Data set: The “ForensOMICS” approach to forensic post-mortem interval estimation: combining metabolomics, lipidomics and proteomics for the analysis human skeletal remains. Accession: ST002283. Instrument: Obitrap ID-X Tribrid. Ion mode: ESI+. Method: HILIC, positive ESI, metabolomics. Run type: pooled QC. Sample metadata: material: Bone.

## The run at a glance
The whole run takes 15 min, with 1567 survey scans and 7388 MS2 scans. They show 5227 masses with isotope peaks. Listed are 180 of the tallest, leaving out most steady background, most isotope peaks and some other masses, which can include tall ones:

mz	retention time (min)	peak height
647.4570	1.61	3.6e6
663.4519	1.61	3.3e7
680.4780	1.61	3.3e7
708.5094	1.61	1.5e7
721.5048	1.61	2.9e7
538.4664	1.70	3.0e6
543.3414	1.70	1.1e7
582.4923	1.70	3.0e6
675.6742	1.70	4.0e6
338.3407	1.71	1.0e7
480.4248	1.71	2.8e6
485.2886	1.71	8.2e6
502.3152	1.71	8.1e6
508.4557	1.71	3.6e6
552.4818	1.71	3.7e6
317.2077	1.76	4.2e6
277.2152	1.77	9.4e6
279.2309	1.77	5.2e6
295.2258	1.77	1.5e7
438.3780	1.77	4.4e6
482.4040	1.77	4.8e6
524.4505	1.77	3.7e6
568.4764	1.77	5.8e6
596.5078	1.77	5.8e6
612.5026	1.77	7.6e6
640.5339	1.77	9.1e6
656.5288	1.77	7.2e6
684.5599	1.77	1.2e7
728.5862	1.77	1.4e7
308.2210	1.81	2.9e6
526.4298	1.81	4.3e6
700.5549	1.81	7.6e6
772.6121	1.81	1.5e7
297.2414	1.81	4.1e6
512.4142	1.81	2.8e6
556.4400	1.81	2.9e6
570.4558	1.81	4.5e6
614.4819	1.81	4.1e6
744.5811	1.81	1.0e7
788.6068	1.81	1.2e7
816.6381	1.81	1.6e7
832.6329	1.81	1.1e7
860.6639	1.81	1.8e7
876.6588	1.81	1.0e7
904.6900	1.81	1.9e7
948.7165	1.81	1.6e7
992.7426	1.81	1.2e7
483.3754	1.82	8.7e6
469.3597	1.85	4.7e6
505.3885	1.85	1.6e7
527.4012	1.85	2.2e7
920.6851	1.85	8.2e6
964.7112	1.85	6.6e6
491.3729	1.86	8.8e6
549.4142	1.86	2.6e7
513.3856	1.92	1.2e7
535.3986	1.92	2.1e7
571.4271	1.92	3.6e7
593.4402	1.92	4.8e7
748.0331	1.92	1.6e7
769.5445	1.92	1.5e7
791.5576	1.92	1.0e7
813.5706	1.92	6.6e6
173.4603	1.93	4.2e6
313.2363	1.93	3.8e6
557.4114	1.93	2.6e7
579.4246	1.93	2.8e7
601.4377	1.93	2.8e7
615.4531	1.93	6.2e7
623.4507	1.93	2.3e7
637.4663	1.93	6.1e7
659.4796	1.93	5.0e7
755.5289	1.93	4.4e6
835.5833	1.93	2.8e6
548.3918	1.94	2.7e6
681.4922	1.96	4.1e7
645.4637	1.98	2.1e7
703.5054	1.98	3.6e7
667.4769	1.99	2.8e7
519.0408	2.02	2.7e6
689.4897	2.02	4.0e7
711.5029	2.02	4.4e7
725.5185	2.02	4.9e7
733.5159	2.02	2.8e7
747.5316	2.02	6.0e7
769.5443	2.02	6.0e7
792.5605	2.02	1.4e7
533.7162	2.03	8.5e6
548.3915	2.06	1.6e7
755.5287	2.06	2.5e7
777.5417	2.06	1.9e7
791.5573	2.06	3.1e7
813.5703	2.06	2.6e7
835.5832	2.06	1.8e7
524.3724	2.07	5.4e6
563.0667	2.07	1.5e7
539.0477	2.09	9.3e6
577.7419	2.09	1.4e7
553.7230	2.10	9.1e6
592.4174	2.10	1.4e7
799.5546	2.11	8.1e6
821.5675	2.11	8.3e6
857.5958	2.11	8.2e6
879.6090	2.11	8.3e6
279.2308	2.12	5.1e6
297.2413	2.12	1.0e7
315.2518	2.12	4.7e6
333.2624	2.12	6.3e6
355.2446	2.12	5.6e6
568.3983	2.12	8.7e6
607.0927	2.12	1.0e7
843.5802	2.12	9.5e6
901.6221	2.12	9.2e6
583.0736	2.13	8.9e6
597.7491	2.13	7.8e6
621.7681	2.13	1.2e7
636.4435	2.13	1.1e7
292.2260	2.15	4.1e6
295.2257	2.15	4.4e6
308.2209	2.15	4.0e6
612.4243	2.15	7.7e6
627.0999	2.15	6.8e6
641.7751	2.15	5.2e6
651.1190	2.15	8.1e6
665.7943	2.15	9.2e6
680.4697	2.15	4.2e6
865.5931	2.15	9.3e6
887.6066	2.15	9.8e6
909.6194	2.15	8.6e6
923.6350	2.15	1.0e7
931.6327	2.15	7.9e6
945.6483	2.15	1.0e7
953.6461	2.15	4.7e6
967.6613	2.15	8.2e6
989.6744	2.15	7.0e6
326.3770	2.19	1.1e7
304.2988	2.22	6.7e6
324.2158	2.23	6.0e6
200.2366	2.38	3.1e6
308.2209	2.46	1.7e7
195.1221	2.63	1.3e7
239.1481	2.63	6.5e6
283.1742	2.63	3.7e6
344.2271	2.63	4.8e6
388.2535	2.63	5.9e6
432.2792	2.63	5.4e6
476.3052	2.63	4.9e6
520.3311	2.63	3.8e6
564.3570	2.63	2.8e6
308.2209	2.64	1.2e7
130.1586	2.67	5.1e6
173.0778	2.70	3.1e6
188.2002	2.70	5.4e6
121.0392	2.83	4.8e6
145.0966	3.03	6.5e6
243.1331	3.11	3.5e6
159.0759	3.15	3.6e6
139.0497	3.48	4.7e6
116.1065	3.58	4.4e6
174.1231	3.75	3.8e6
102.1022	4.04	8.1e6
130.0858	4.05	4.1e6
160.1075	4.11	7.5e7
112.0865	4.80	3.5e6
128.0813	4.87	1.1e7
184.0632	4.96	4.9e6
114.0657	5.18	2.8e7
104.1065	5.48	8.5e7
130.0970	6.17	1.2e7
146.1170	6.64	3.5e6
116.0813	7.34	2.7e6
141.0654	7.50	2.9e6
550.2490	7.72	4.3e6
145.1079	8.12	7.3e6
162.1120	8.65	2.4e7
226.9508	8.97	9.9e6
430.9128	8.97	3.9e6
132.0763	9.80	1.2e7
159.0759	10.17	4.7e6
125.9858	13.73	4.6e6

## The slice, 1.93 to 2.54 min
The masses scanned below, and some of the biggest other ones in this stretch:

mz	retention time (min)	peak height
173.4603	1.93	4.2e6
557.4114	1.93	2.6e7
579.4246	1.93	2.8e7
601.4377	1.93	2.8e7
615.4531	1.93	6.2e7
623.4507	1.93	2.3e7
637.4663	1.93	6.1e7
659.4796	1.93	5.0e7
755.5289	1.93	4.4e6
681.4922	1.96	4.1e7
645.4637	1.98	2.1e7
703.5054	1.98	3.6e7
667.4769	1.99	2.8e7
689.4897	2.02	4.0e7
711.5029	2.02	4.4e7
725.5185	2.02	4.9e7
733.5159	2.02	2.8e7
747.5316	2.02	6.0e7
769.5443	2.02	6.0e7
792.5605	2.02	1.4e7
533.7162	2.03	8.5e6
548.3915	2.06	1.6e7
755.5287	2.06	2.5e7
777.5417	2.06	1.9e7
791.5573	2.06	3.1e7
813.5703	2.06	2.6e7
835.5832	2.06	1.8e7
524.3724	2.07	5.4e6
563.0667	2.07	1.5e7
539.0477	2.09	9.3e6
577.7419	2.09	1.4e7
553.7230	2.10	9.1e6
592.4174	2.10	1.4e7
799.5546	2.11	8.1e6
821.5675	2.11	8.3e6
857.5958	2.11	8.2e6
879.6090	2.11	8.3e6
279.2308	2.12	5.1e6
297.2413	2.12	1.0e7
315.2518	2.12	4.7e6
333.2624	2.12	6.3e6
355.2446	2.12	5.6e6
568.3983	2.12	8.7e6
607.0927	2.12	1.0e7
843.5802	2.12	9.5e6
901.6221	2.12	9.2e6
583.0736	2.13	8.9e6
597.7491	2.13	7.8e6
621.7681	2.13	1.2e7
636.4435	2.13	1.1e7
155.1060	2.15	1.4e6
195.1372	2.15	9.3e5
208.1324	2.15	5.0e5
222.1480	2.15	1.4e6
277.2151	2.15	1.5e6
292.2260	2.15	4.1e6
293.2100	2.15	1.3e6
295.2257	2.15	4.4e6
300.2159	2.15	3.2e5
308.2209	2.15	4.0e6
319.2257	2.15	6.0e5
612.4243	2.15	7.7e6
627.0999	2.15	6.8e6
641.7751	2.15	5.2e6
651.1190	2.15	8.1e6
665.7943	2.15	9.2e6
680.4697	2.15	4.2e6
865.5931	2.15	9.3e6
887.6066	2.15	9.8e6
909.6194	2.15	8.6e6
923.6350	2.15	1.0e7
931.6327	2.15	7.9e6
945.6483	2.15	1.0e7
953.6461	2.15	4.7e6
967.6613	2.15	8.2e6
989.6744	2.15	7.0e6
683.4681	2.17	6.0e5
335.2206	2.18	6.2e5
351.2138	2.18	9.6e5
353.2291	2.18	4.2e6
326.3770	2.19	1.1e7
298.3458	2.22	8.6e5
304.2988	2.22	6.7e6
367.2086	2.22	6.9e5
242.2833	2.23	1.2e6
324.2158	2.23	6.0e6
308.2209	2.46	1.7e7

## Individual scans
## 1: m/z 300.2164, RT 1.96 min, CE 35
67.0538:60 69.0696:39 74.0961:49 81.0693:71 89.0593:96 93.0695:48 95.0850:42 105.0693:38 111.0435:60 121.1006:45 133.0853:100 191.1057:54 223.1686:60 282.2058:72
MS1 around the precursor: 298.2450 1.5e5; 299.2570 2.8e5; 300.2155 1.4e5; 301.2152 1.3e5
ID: Tentative composition C16H30NO4+. Estimated probability 0.87.
Fragment ions:
- m/z 67.0538 C5H7+
- m/z 69.0696 C5H9+
- m/z 74.0961 C4H12N+
- m/z 81.0693 C6H9+
- m/z 93.0695 C7H9+
- m/z 95.0850 C7H11+
- m/z 105.0693 C8H9+
- m/z 111.0435 C6H7O2+
- m/z 121.1006 C9H13+
- m/z 223.1686 C14H23O2+ loss of C2H7NO2
- m/z 282.2058 C16H28NO3+ loss of H2O

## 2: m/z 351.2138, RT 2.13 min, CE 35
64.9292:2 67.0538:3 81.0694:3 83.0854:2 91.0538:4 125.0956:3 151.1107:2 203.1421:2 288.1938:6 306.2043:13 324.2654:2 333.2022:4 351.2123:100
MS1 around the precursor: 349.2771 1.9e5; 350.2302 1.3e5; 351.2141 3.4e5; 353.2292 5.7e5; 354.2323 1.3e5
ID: Losses from the precursor: H2O to 333.2022.

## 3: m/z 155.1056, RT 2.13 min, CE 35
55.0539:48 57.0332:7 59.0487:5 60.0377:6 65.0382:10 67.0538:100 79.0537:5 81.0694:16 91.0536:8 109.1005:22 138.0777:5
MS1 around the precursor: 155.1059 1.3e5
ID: C9H15O2+; most likely C9H14O2 as [M+H]+. No structure assigned. Estimated probability 0.84.
Fragment ions:
- m/z 55.0539 C4H7+
- m/z 57.0332 C3H5O+ loss of C6H10O
- m/z 59.0487 C3H7O+ loss of C6H8O
- m/z 65.0382 C5H5+ loss of C4H10O2
- m/z 67.0538 C5H7+ loss of C4H8O2
- m/z 79.0537 C6H7+ loss of C3H8O2
- m/z 81.0694 C6H9+ loss of C3H6O2
- m/z 91.0536 C7H7+
- m/z 109.1005 C8H13+ loss of CH2O2

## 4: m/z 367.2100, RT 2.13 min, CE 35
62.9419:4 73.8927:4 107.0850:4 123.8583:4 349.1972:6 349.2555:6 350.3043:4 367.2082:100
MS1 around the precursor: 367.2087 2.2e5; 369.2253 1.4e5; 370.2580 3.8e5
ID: Tentative composition C20H31O6+.

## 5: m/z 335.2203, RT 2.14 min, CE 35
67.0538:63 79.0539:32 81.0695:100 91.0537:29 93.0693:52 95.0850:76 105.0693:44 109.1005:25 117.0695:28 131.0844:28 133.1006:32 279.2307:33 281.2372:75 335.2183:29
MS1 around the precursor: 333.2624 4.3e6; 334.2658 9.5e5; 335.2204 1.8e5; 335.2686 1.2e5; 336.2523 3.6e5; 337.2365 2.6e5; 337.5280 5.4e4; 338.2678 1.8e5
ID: No annotation.

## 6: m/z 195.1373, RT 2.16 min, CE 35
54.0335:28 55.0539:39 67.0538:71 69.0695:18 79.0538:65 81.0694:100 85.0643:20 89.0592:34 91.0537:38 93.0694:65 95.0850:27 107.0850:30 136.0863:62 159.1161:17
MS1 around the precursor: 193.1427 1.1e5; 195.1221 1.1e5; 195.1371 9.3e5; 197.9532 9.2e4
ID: Composition C12H19O2+; not identified further. Estimated probability 1.00.
Fragment ions:
- m/z 55.0539 C4H7+
- m/z 67.0538 C5H7+
- m/z 69.0695 C5H9+
- m/z 79.0538 C6H7+
- m/z 81.0694 C6H9+
- m/z 85.0643 C5H9O+
- m/z 91.0537 C7H7+
- m/z 93.0694 C7H9+
- m/z 95.0850 C7H11+
- m/z 107.0850 C8H11+ loss of C4H8O2
- m/z 159.1161 C12H15+ loss of 2 H2O

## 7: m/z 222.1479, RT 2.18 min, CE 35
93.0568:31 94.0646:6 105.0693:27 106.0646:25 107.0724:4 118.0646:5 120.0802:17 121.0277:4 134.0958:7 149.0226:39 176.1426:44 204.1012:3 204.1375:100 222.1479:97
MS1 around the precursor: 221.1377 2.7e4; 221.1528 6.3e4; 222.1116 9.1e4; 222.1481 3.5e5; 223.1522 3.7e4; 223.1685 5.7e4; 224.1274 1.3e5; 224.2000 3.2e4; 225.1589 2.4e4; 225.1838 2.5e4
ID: Composition C13H20NO2+; not identified further. Estimated probability 1.00.
Fragment ions:
- m/z 93.0568 C6H7N+•
- m/z 94.0646 C6H8N+
- m/z 105.0693 C8H9+
- m/z 106.0646 C7H8N+
- m/z 118.0646 C8H8N+
- m/z 120.0802 C8H10N+
- m/z 134.0958 C9H12N+ loss of C4H8O2
- m/z 176.1426 C12H18N+ loss of CH2O2
- m/z 204.1375 C13H18NO+ loss of H2O
- m/z 222.1479 C13H20NO2+ precursor

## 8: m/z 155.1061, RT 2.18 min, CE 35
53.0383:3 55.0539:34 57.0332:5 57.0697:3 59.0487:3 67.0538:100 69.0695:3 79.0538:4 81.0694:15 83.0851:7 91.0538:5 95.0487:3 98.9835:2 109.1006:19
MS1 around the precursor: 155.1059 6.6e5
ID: Composition C9H15O2+; not identified further. Estimated probability 1.00.
Fragment ions:
- m/z 55.0539 C4H7+
- m/z 57.0332 C3H5O+ loss of C6H10O
- m/z 67.0538 C5H7+ loss of C4H8O2
- m/z 79.0538 C6H7+ loss of C3H8O2
- m/z 81.0694 C6H9+ loss of C3H6O2
- m/z 83.0851 C6H11+ loss of C3H4O2
- m/z 91.0538 C7H7+
- m/z 109.1006 C8H13+ loss of CH2O2

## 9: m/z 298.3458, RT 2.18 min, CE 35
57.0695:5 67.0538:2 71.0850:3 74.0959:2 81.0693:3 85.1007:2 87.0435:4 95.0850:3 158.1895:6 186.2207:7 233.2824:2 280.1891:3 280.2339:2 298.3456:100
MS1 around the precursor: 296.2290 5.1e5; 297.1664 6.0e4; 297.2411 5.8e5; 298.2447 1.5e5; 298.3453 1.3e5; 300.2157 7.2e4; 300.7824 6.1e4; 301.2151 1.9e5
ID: Composition C20H44N+; not identified further. Estimated probability 0.99. Likely class: Organonitrogen compounds.
Fragment ions:
- m/z 57.0695 C4H9+
- m/z 71.0850 C5H11+
- m/z 74.0959 C4H12N+
- m/z 85.1007 C6H13+
- m/z 158.1895 C10H24N+
- m/z 186.2207 C12H28N+
- m/z 298.3456 C20H44N+ precursor

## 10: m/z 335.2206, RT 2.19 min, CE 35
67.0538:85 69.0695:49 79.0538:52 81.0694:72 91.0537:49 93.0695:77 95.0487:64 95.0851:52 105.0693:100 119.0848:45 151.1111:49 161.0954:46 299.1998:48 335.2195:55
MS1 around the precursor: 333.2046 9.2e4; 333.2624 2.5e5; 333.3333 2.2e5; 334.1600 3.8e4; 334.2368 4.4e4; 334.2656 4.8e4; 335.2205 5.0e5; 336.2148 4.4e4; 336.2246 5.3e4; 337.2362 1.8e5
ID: C20H31O4+; most likely C20H30O4 as [M+H]+. No structure assigned. Estimated probability 0.77.
Fragment ions:
- m/z 67.0538 C5H7+
- m/z 69.0695 C5H9+
- m/z 79.0538 C6H7+
- m/z 81.0694 C6H9+
- m/z 91.0537 C7H7+
- m/z 93.0695 C7H9+
- m/z 95.0487 C6H7O+
- m/z 95.0851 C7H11+
- m/z 105.0693 C8H9+
- m/z 119.0848 C9H11+
- m/z 151.1111 C10H15O+
- m/z 161.0954 C11H13O+
- m/z 299.1998 C20H27O2+ loss of 2 H2O
- m/z 335.2195 C20H31O4+ precursor

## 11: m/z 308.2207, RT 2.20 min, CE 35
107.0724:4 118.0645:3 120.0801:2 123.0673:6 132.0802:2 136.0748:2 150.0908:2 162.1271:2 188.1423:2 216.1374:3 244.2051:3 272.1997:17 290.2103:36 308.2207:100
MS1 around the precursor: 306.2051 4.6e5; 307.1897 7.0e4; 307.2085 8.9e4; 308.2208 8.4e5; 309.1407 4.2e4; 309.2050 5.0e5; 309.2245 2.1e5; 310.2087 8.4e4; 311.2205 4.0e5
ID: C18H30NO3+; most likely C18H29NO3 as [M+H]+. No structure assigned. Estimated probability 0.93.
Fragment ions:
- m/z 107.0724 C7H9N+•
- m/z 118.0645 C8H8N+
- m/z 120.0801 C8H10N+
- m/z 123.0673 C7H9NO+•
- m/z 132.0802 C9H10N+
- m/z 136.0748 C8H10NO+
- m/z 150.0908 C9H12NO+
- m/z 162.1271 C11H16N+
- m/z 188.1423 C13H18N+
- m/z 244.2051 C17H26N+ loss of CH2O2 + H2O
- m/z 272.1997 C18H26NO+ loss of 2 H2O
- m/z 290.2103 C18H28NO2+ loss of H2O
- m/z 308.2207 C18H30NO3+ precursor

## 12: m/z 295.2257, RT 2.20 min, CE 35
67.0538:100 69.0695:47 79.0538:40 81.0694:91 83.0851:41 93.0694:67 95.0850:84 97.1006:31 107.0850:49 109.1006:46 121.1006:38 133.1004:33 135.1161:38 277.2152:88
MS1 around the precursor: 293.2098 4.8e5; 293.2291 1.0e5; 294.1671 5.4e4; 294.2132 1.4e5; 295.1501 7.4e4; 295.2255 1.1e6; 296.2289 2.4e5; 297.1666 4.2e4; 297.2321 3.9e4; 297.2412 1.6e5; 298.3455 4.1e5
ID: Composition C18H31O3+; not identified further. Estimated probability 1.00.
Fragment ions:
- m/z 67.0538 C5H7+
- m/z 69.0695 C5H9+
- m/z 79.0538 C6H7+
- m/z 81.0694 C6H9+
- m/z 83.0851 C6H11+
- m/z 93.0694 C7H9+
- m/z 95.0850 C7H11+
- m/z 97.1006 C7H13+
- m/z 107.0850 C8H11+
- m/z 109.1006 C8H13+
- m/z 121.1006 C9H13+
- m/z 133.1004 C10H13+
- m/z 135.1161 C10H15+
- m/z 277.2152 C18H29O2+ loss of H2O

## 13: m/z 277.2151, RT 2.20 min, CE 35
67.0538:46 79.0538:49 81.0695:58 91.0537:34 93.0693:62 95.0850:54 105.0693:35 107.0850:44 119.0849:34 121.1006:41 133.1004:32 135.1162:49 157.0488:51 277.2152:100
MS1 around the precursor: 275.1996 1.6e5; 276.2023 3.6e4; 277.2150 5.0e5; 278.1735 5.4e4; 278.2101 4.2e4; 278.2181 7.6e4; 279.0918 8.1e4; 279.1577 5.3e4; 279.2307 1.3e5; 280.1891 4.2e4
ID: Comes out with scan 12, whose fragments include this mass, so it may be a piece broken off in the ion source. From this scan alone: Composition C18H29O2+; not identified further. Estimated probability 1.00.
Fragment ions:
- m/z 67.0538 C5H7+
- m/z 79.0538 C6H7+
- m/z 81.0695 C6H9+
- m/z 91.0537 C7H7+
- m/z 93.0693 C7H9+
- m/z 95.0850 C7H11+
- m/z 105.0693 C8H9+
- m/z 107.0850 C8H11+
- m/z 119.0849 C9H11+
- m/z 121.1006 C9H13+
- m/z 133.1004 C10H13+
- m/z 135.1162 C10H15+
- m/z 277.2152 C18H29O2+ precursor

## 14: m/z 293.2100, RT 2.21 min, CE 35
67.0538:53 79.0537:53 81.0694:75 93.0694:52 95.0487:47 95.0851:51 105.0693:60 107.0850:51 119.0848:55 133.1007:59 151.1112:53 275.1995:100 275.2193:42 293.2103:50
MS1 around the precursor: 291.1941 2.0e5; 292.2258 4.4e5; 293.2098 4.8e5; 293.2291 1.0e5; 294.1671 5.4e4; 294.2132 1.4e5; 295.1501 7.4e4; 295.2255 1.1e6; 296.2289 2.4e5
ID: Composition C18H29O3+; not identified further. Estimated probability 0.99.
Fragment ions:
- m/z 67.0538 C5H7+
- m/z 79.0537 C6H7+
- m/z 81.0694 C6H9+
- m/z 93.0694 C7H9+
- m/z 95.0487 C6H7O+
- m/z 95.0851 C7H11+
- m/z 105.0693 C8H9+
- m/z 107.0850 C8H11+
- m/z 119.0848 C9H11+
- m/z 133.1007 C10H13+
- m/z 151.1112 C10H15O+
- m/z 275.1995 C18H27O2+ loss of H2O
- m/z 293.2103 C18H29O3+ precursor

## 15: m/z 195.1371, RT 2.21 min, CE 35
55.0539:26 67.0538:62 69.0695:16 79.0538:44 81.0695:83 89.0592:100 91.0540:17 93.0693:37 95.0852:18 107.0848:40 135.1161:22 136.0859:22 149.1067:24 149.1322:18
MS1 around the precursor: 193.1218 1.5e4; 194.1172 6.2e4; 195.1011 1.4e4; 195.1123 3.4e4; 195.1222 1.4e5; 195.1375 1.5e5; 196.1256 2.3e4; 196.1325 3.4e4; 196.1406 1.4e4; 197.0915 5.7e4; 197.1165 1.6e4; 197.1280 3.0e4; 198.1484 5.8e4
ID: Composition C12H19O2+; not identified further. Estimated probability 1.00.
Fragment ions:
- m/z 55.0539 C4H7+
- m/z 67.0538 C5H7+
- m/z 69.0695 C5H9+
- m/z 79.0538 C6H7+
- m/z 81.0695 C6H9+
- m/z 91.0540 C7H7+
- m/z 93.0693 C7H9+
- m/z 95.0852 C7H11+
- m/z 107.0848 C8H11+ loss of C4H8O2
- m/z 135.1161 C10H15+ loss of C2H4O2
- m/z 149.1322 C11H17+ loss of CH2O2

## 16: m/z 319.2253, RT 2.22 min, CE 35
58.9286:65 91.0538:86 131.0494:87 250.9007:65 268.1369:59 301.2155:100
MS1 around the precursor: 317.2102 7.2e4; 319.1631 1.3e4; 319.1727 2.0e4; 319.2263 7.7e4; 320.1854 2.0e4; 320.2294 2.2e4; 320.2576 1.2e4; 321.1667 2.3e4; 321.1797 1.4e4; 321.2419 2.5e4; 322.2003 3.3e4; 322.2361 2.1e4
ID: Tentative composition C20H31O3+. Estimated probability 0.87.
Fragment ions:
- m/z 91.0538 C7H7+
- m/z 131.0494 C9H7O+
- m/z 301.2155 C20H29O2+ loss of H2O

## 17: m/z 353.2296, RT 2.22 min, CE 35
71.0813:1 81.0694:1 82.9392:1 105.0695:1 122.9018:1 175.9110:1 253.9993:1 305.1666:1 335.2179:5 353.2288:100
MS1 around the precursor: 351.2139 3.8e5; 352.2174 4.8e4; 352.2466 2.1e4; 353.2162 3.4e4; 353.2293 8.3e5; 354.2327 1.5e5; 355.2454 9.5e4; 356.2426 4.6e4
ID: Tentative composition C20H33O5+. This ion alone may not settle the call.

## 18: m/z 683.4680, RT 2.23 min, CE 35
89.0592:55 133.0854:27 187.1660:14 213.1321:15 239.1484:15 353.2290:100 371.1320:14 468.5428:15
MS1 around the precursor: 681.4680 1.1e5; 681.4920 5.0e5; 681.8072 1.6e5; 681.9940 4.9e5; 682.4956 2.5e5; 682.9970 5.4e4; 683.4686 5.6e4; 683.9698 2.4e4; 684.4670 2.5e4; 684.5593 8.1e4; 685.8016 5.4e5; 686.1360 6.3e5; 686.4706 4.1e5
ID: Tentative composition C36H68NaO10+. Estimated probability 0.54. The spectrum may be mixed.
Fragment ions:
- m/z 239.1484 C10H23O6+
- m/z 353.2290 C18H34NaO5+

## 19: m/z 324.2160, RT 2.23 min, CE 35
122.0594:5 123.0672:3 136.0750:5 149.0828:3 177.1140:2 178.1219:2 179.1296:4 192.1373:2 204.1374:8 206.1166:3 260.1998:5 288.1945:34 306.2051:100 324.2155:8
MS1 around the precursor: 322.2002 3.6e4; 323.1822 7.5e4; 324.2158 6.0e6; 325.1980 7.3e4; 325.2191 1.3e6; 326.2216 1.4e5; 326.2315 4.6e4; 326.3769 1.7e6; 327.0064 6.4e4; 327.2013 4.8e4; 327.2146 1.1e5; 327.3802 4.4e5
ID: C18H30NO4+; most likely C18H29NO4 as [M+H]+. No structure assigned. Estimated probability 0.99.
Fragment ions:
- m/z 122.0594 C7H8NO+
- m/z 136.0750 C8H10NO+
- m/z 204.1374 C13H18NO+
- m/z 260.1998 C17H26NO+ loss of CH2O2 + H2O
- m/z 288.1945 C18H26NO2+ loss of 2 H2O
- m/z 306.2051 C18H28NO3+ loss of H2O
- m/z 324.2155 C18H30NO4+ precursor

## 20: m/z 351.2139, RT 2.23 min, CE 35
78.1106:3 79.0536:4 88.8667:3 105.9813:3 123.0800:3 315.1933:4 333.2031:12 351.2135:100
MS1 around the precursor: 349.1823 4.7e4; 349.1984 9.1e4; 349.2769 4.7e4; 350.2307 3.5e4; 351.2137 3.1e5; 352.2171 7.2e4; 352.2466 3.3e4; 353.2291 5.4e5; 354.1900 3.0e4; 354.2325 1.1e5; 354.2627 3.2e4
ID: Tentative composition C20H31O5+. A better scan would help confirm this.

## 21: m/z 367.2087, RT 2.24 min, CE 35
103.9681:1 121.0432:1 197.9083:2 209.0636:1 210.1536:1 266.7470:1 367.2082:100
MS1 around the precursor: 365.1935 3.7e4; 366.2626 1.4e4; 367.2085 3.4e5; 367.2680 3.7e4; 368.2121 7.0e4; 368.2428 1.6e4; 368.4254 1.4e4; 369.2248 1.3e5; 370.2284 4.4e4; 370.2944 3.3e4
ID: Tentative composition C20H31O6+. A better scan would help confirm this.

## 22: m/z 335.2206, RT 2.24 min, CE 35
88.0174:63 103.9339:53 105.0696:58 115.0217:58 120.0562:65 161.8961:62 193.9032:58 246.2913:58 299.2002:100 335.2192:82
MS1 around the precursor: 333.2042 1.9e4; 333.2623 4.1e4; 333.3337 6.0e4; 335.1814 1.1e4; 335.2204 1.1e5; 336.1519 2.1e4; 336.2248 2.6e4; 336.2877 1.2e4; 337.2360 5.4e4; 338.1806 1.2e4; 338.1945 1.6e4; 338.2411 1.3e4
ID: Tentative composition C20H31O4+.

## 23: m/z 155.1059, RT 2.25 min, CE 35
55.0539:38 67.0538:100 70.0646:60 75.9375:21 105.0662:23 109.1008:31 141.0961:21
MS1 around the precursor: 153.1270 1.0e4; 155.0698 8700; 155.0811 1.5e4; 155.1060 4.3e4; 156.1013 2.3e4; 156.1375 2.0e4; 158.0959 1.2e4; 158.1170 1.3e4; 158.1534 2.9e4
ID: Losses from the precursor: CH2O2 to 109.1008.

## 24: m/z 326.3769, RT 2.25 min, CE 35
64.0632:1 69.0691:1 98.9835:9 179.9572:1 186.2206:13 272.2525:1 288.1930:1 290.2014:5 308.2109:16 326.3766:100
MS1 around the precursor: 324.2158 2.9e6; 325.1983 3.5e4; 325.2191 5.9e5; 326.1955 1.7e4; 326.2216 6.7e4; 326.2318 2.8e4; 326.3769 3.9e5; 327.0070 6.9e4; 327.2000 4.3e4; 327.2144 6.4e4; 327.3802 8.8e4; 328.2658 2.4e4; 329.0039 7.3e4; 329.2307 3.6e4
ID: Tentative composition C22H48N+.

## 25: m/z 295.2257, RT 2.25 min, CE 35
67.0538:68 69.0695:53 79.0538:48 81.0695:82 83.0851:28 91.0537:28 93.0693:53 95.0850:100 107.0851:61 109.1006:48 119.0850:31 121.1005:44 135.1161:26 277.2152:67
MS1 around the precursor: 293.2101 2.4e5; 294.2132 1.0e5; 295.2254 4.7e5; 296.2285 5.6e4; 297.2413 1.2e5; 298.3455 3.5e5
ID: Composition C18H31O3+; not identified further. Estimated probability 1.00.
Fragment ions:
- m/z 67.0538 C5H7+
- m/z 69.0695 C5H9+
- m/z 79.0538 C6H7+
- m/z 81.0695 C6H9+
- m/z 83.0851 C6H11+
- m/z 91.0537 C7H7+
- m/z 93.0693 C7H9+
- m/z 95.0850 C7H11+
- m/z 107.0851 C8H11+
- m/z 109.1006 C8H13+
- m/z 119.0850 C9H11+
- m/z 121.1005 C9H13+
- m/z 135.1161 C10H15+
- m/z 277.2152 C18H29O2+ loss of H2O

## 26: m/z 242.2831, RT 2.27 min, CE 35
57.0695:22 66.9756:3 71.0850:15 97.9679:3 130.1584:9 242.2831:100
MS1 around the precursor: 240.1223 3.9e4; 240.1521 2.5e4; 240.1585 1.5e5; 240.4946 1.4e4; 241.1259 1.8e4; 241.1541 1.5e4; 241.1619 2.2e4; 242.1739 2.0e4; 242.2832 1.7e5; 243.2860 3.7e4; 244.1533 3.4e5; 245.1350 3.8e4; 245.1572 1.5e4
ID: Composition C16H36N+; not identified further. Estimated probability 1.00. Likely class: Organonitrogen compounds.
Fragment ions:
- m/z 57.0695 C4H9+
- m/z 71.0850 C5H11+
- m/z 130.1584 C8H20N+
- m/z 242.2831 C16H36N+ precursor

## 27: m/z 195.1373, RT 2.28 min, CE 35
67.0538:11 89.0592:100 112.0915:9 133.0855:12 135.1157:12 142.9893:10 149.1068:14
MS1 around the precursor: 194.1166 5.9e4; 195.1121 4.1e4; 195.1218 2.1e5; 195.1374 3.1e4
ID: C12H19O2+; most likely C12H18O2 as [M+H]+. No structure assigned. Estimated probability 0.85. The spectrum may be mixed.
Fragment ions:
- m/z 67.0538 C5H7+
- m/z 135.1157 C10H15+ loss of C2H4O2
Chance of each structure for C12H18O2 [M+H]+:
- 0.18 C=C(C)C1CC=C(C)C(OC(C)=O)C1
- 0.05 2,7-dimethyl-11-oxatricyclo[6.2.1.02,6]undec-9-en-6-ol, CC1C2C=CC(O2)C2(C)CCCC12O
- 0.77 none of these

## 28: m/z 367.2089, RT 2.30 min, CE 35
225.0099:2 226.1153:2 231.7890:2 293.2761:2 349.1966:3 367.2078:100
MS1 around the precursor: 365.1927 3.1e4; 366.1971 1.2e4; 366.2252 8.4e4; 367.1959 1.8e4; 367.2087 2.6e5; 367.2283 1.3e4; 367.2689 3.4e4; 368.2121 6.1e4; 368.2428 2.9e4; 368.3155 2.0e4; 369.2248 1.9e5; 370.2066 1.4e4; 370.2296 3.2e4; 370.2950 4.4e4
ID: Tentative composition C18H32NaO6+. A better scan would help confirm this.

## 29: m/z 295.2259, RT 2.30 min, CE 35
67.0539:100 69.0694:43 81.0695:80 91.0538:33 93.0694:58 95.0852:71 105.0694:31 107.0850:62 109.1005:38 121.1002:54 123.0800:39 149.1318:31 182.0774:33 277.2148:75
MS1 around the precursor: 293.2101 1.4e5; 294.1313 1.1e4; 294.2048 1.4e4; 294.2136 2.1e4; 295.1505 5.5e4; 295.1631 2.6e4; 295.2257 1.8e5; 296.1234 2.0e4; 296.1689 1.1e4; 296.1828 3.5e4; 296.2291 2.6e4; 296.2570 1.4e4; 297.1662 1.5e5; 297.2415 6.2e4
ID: Composition C18H31O3+; not identified further. Estimated probability 1.00.
Fragment ions:
- m/z 67.0539 C5H7+
- m/z 69.0694 C5H9+
- m/z 81.0695 C6H9+
- m/z 91.0538 C7H7+
- m/z 93.0694 C7H9+
- m/z 95.0852 C7H11+
- m/z 105.0694 C8H9+
- m/z 107.0850 C8H11+
- m/z 109.1005 C8H13+
- m/z 121.1002 C9H13+
- m/z 123.0800 C8H11O+
- m/z 149.1318 C11H17+
- m/z 277.2148 C18H29O2+ loss of H2O

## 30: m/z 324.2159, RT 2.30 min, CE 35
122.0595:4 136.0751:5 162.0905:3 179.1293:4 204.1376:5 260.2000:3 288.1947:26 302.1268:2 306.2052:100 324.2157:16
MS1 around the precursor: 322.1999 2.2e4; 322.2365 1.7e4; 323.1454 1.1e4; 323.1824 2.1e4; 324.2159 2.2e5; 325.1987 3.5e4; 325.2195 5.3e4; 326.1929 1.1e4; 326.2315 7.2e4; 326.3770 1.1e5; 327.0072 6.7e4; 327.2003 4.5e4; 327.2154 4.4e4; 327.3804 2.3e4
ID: C18H30NO4+; most likely C18H29NO4 as [M+H]+. No structure assigned. Estimated probability 0.99.
Fragment ions:
- m/z 122.0595 C7H8NO+
- m/z 136.0751 C8H10NO+
- m/z 204.1376 C13H18NO+
- m/z 288.1947 C18H26NO2+ loss of 2 H2O
- m/z 306.2052 C18H28NO3+ loss of H2O
- m/z 324.2157 C18H30NO4+ precursor

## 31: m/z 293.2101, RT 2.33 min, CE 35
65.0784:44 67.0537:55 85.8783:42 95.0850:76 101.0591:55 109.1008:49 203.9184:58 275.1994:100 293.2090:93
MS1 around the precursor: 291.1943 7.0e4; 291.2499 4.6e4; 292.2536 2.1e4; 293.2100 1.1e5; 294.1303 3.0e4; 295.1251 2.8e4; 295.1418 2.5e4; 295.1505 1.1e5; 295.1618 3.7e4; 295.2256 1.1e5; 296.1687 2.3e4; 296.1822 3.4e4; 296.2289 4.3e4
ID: Tentative composition C18H29O3+. Estimated probability 0.86.
Fragment ions:
- m/z 67.0537 C5H7+
- m/z 95.0850 C7H11+
- m/z 101.0591 C5H9O2+
- m/z 109.1008 C8H13+
- m/z 275.1994 C18H27O2+ loss of H2O
- m/z 293.2090 C18H29O3+ precursor

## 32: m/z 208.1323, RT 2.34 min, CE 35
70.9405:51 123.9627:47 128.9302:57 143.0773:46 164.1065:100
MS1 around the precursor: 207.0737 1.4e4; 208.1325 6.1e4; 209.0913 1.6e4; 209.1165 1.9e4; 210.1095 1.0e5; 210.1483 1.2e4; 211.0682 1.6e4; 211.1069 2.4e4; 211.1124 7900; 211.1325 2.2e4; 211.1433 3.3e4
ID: Composition C12H18NO2+; not identified further. Much of the strong signal is not assigned to this ion.

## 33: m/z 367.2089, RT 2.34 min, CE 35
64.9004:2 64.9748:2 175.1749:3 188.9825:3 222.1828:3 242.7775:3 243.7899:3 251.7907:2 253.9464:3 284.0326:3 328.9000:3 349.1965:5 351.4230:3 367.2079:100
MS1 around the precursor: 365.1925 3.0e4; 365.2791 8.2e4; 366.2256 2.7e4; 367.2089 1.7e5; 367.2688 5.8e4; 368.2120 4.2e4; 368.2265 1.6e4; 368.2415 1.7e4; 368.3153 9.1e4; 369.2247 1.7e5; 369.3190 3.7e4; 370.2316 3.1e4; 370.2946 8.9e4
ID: Tentative composition C18H32NaO6+. A better scan would help confirm this.

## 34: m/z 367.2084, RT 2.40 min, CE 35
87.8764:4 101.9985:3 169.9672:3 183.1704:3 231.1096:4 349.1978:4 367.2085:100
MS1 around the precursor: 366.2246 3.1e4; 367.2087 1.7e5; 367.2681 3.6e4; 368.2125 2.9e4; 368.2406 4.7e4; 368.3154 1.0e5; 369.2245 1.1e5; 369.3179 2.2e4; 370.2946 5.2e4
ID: Tentative composition C18H32NaO6+. A better scan would help confirm this.

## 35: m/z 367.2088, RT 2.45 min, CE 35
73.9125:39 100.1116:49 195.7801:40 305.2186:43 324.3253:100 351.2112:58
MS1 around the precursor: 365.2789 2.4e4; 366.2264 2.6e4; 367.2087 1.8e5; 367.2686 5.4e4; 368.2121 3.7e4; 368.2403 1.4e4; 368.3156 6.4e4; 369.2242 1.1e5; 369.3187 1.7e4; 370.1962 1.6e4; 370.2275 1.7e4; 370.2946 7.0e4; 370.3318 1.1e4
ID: Tentative composition C18H32NaO6+. A better scan would help confirm this. Much of the strong signal is not assigned to this ion.

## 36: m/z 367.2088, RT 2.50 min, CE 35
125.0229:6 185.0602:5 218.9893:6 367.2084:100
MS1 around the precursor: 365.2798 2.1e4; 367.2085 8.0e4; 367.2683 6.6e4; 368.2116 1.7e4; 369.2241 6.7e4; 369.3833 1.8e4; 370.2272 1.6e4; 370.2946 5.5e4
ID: Tentative composition C18H32NaO6+. A better scan would help confirm this.

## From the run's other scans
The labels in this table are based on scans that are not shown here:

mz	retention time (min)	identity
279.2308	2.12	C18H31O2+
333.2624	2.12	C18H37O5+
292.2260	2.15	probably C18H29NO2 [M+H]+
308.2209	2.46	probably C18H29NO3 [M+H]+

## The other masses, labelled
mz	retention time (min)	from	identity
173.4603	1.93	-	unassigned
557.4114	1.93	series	likely an ethoxylated polymer, one of a series with steps of C2H4O
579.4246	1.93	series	likely an ethoxylated polymer, one of a series with steps of C2H4O
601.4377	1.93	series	likely an ethoxylated polymer, one of a series with steps of C2H4O
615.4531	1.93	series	likely an ethoxylated polymer, one of a series with steps of C2H4O
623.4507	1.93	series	likely an ethoxylated polymer, one of a series with steps of C2H4O
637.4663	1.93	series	likely an ethoxylated polymer, one of a series with steps of C2H4O
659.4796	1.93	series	likely an ethoxylated polymer, one of a series with steps of C2H4O
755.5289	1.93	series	likely an ethoxylated polymer, one of a series with steps of C2H4O
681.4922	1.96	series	likely an ethoxylated polymer, one of a series with steps of C2H4O
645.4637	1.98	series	likely an ethoxylated polymer, one of a series with steps of C2H4O
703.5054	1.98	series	likely an ethoxylated polymer, one of a series with steps of C2H4O
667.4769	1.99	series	likely an ethoxylated polymer, one of a series with steps of C2H4O
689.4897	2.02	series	likely an ethoxylated polymer, one of a series with steps of C2H4O
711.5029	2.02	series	likely an ethoxylated polymer, one of a series with steps of C2H4O
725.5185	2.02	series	likely an ethoxylated polymer, one of a series with steps of C2H4O
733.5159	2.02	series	likely an ethoxylated polymer, one of a series with steps of C2H4O
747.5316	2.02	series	likely an ethoxylated polymer, one of a series with steps of C2H4O
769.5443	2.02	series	likely an ethoxylated polymer, one of a series with steps of C2H4O
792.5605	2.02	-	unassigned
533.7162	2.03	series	likely an ethoxylated polymer, one of a series with steps of C2H4O
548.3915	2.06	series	likely an ethoxylated polymer, one of a series with steps of C2H4O
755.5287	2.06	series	likely an ethoxylated polymer, one of a series with steps of C2H4O
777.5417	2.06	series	likely an ethoxylated polymer, one of a series with steps of C2H4O
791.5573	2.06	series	likely an ethoxylated polymer, one of a series with steps of C2H4O
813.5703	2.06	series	likely an ethoxylated polymer, one of a series with steps of C2H4O
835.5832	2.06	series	likely an ethoxylated polymer, one of a series with steps of C2H4O
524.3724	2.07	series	likely an ethoxylated polymer, one of a series with steps of C2H4O
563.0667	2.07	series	likely an ethoxylated polymer, one of a series with steps of C2H4O
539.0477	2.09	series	likely an ethoxylated polymer, one of a series with steps of C2H4O
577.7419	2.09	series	likely an ethoxylated polymer, one of a series with steps of C2H4O
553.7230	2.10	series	likely an ethoxylated polymer, one of a series with steps of C2H4O
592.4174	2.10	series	likely an ethoxylated polymer, one of a series with steps of C2H4O
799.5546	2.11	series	likely an ethoxylated polymer, one of a series with steps of C2H4O
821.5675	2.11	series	likely an ethoxylated polymer, one of a series with steps of C2H4O
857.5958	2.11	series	likely an ethoxylated polymer, one of a series with steps of C2H4O
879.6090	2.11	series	likely an ethoxylated polymer, one of a series with steps of C2H4O
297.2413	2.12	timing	probably [M+H-2H2O]+ of the molecule that gives 333.2624 (C18H36O5)
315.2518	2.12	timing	probably [M+H-H2O]+ of the molecule that gives 333.2624 (C18H36O5)
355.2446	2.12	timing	probably [M+Na]+ of the molecule that gives 333.2624 (C18H36O5)
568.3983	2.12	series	likely an ethoxylated polymer, one of a series with steps of C2H4O
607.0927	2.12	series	likely an ethoxylated polymer, one of a series with steps of C2H4O
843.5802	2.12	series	likely an ethoxylated polymer, one of a series with steps of C2H4O
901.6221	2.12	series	likely an ethoxylated polymer, one of a series with steps of C2H4O
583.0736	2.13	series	likely an ethoxylated polymer, one of a series with steps of C2H4O
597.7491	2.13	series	likely an ethoxylated polymer, one of a series with steps of C2H4O
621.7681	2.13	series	likely an ethoxylated polymer, one of a series with steps of C2H4O
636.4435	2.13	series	likely an ethoxylated polymer, one of a series with steps of C2H4O
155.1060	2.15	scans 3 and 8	probably C9H14O2 [M+H]+
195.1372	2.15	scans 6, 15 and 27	probably C12H18O2 [M+H]+ (the spectrum may be mixed)
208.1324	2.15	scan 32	probably C12H18NO2+ (the spectrum may be mixed)
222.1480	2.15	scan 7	C13H20NO2+
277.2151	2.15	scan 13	C18H29O2+
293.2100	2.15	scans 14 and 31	C18H29O3+
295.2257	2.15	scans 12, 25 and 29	C18H31O3+
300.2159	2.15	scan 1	tentatively C16H30NO4+
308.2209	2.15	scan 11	probably C18H29NO3 [M+H]+
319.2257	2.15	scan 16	tentatively C20H31O3+
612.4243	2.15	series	likely an ethoxylated polymer, one of a series with steps of C2H4O
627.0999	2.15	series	likely an ethoxylated polymer, one of a series with steps of C2H4O
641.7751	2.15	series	likely an ethoxylated polymer, one of a series with steps of C2H4O
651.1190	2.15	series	likely an ethoxylated polymer, one of a series with steps of C2H4O
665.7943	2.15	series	likely an ethoxylated polymer, one of a series with steps of C2H4O
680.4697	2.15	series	likely an ethoxylated polymer, one of a series with steps of C2H4O
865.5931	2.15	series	likely an ethoxylated polymer, one of a series with steps of C2H4O
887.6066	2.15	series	likely an ethoxylated polymer, one of a series with steps of C2H4O
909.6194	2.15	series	likely an ethoxylated polymer, one of a series with steps of C2H4O
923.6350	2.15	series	likely an ethoxylated polymer, one of a series with steps of C2H4O
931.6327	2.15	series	likely an ethoxylated polymer, one of a series with steps of C2H4O
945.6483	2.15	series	likely an ethoxylated polymer, one of a series with steps of C2H4O
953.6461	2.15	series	likely an ethoxylated polymer, one of a series with steps of C2H4O
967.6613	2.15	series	likely an ethoxylated polymer, one of a series with steps of C2H4O
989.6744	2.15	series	likely an ethoxylated polymer, one of a series with steps of C2H4O
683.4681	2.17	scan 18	tentatively C36H68NaO10+ (the spectrum may be mixed)
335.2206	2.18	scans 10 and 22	probably C20H30O4 [M+H]+, in a PEG-type series, so probably a contaminant
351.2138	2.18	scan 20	tentatively C20H31O5+
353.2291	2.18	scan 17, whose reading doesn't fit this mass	unassigned
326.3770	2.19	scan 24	tentatively C22H48N+
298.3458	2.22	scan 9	C20H44N+
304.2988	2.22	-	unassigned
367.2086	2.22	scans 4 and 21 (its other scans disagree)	tentatively C20H31O6+
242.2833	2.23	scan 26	C16H36N+
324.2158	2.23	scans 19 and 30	probably C18H29NO4 [M+H]+

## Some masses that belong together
- At 2.12 min, 4 masses probably come from one molecule, C18H36O5: 333.2624 [M+H]+, 355.2446 [M+Na]+, 315.2518 [M+H-H2O]+ and 297.2413 [M+H-2H2O]+.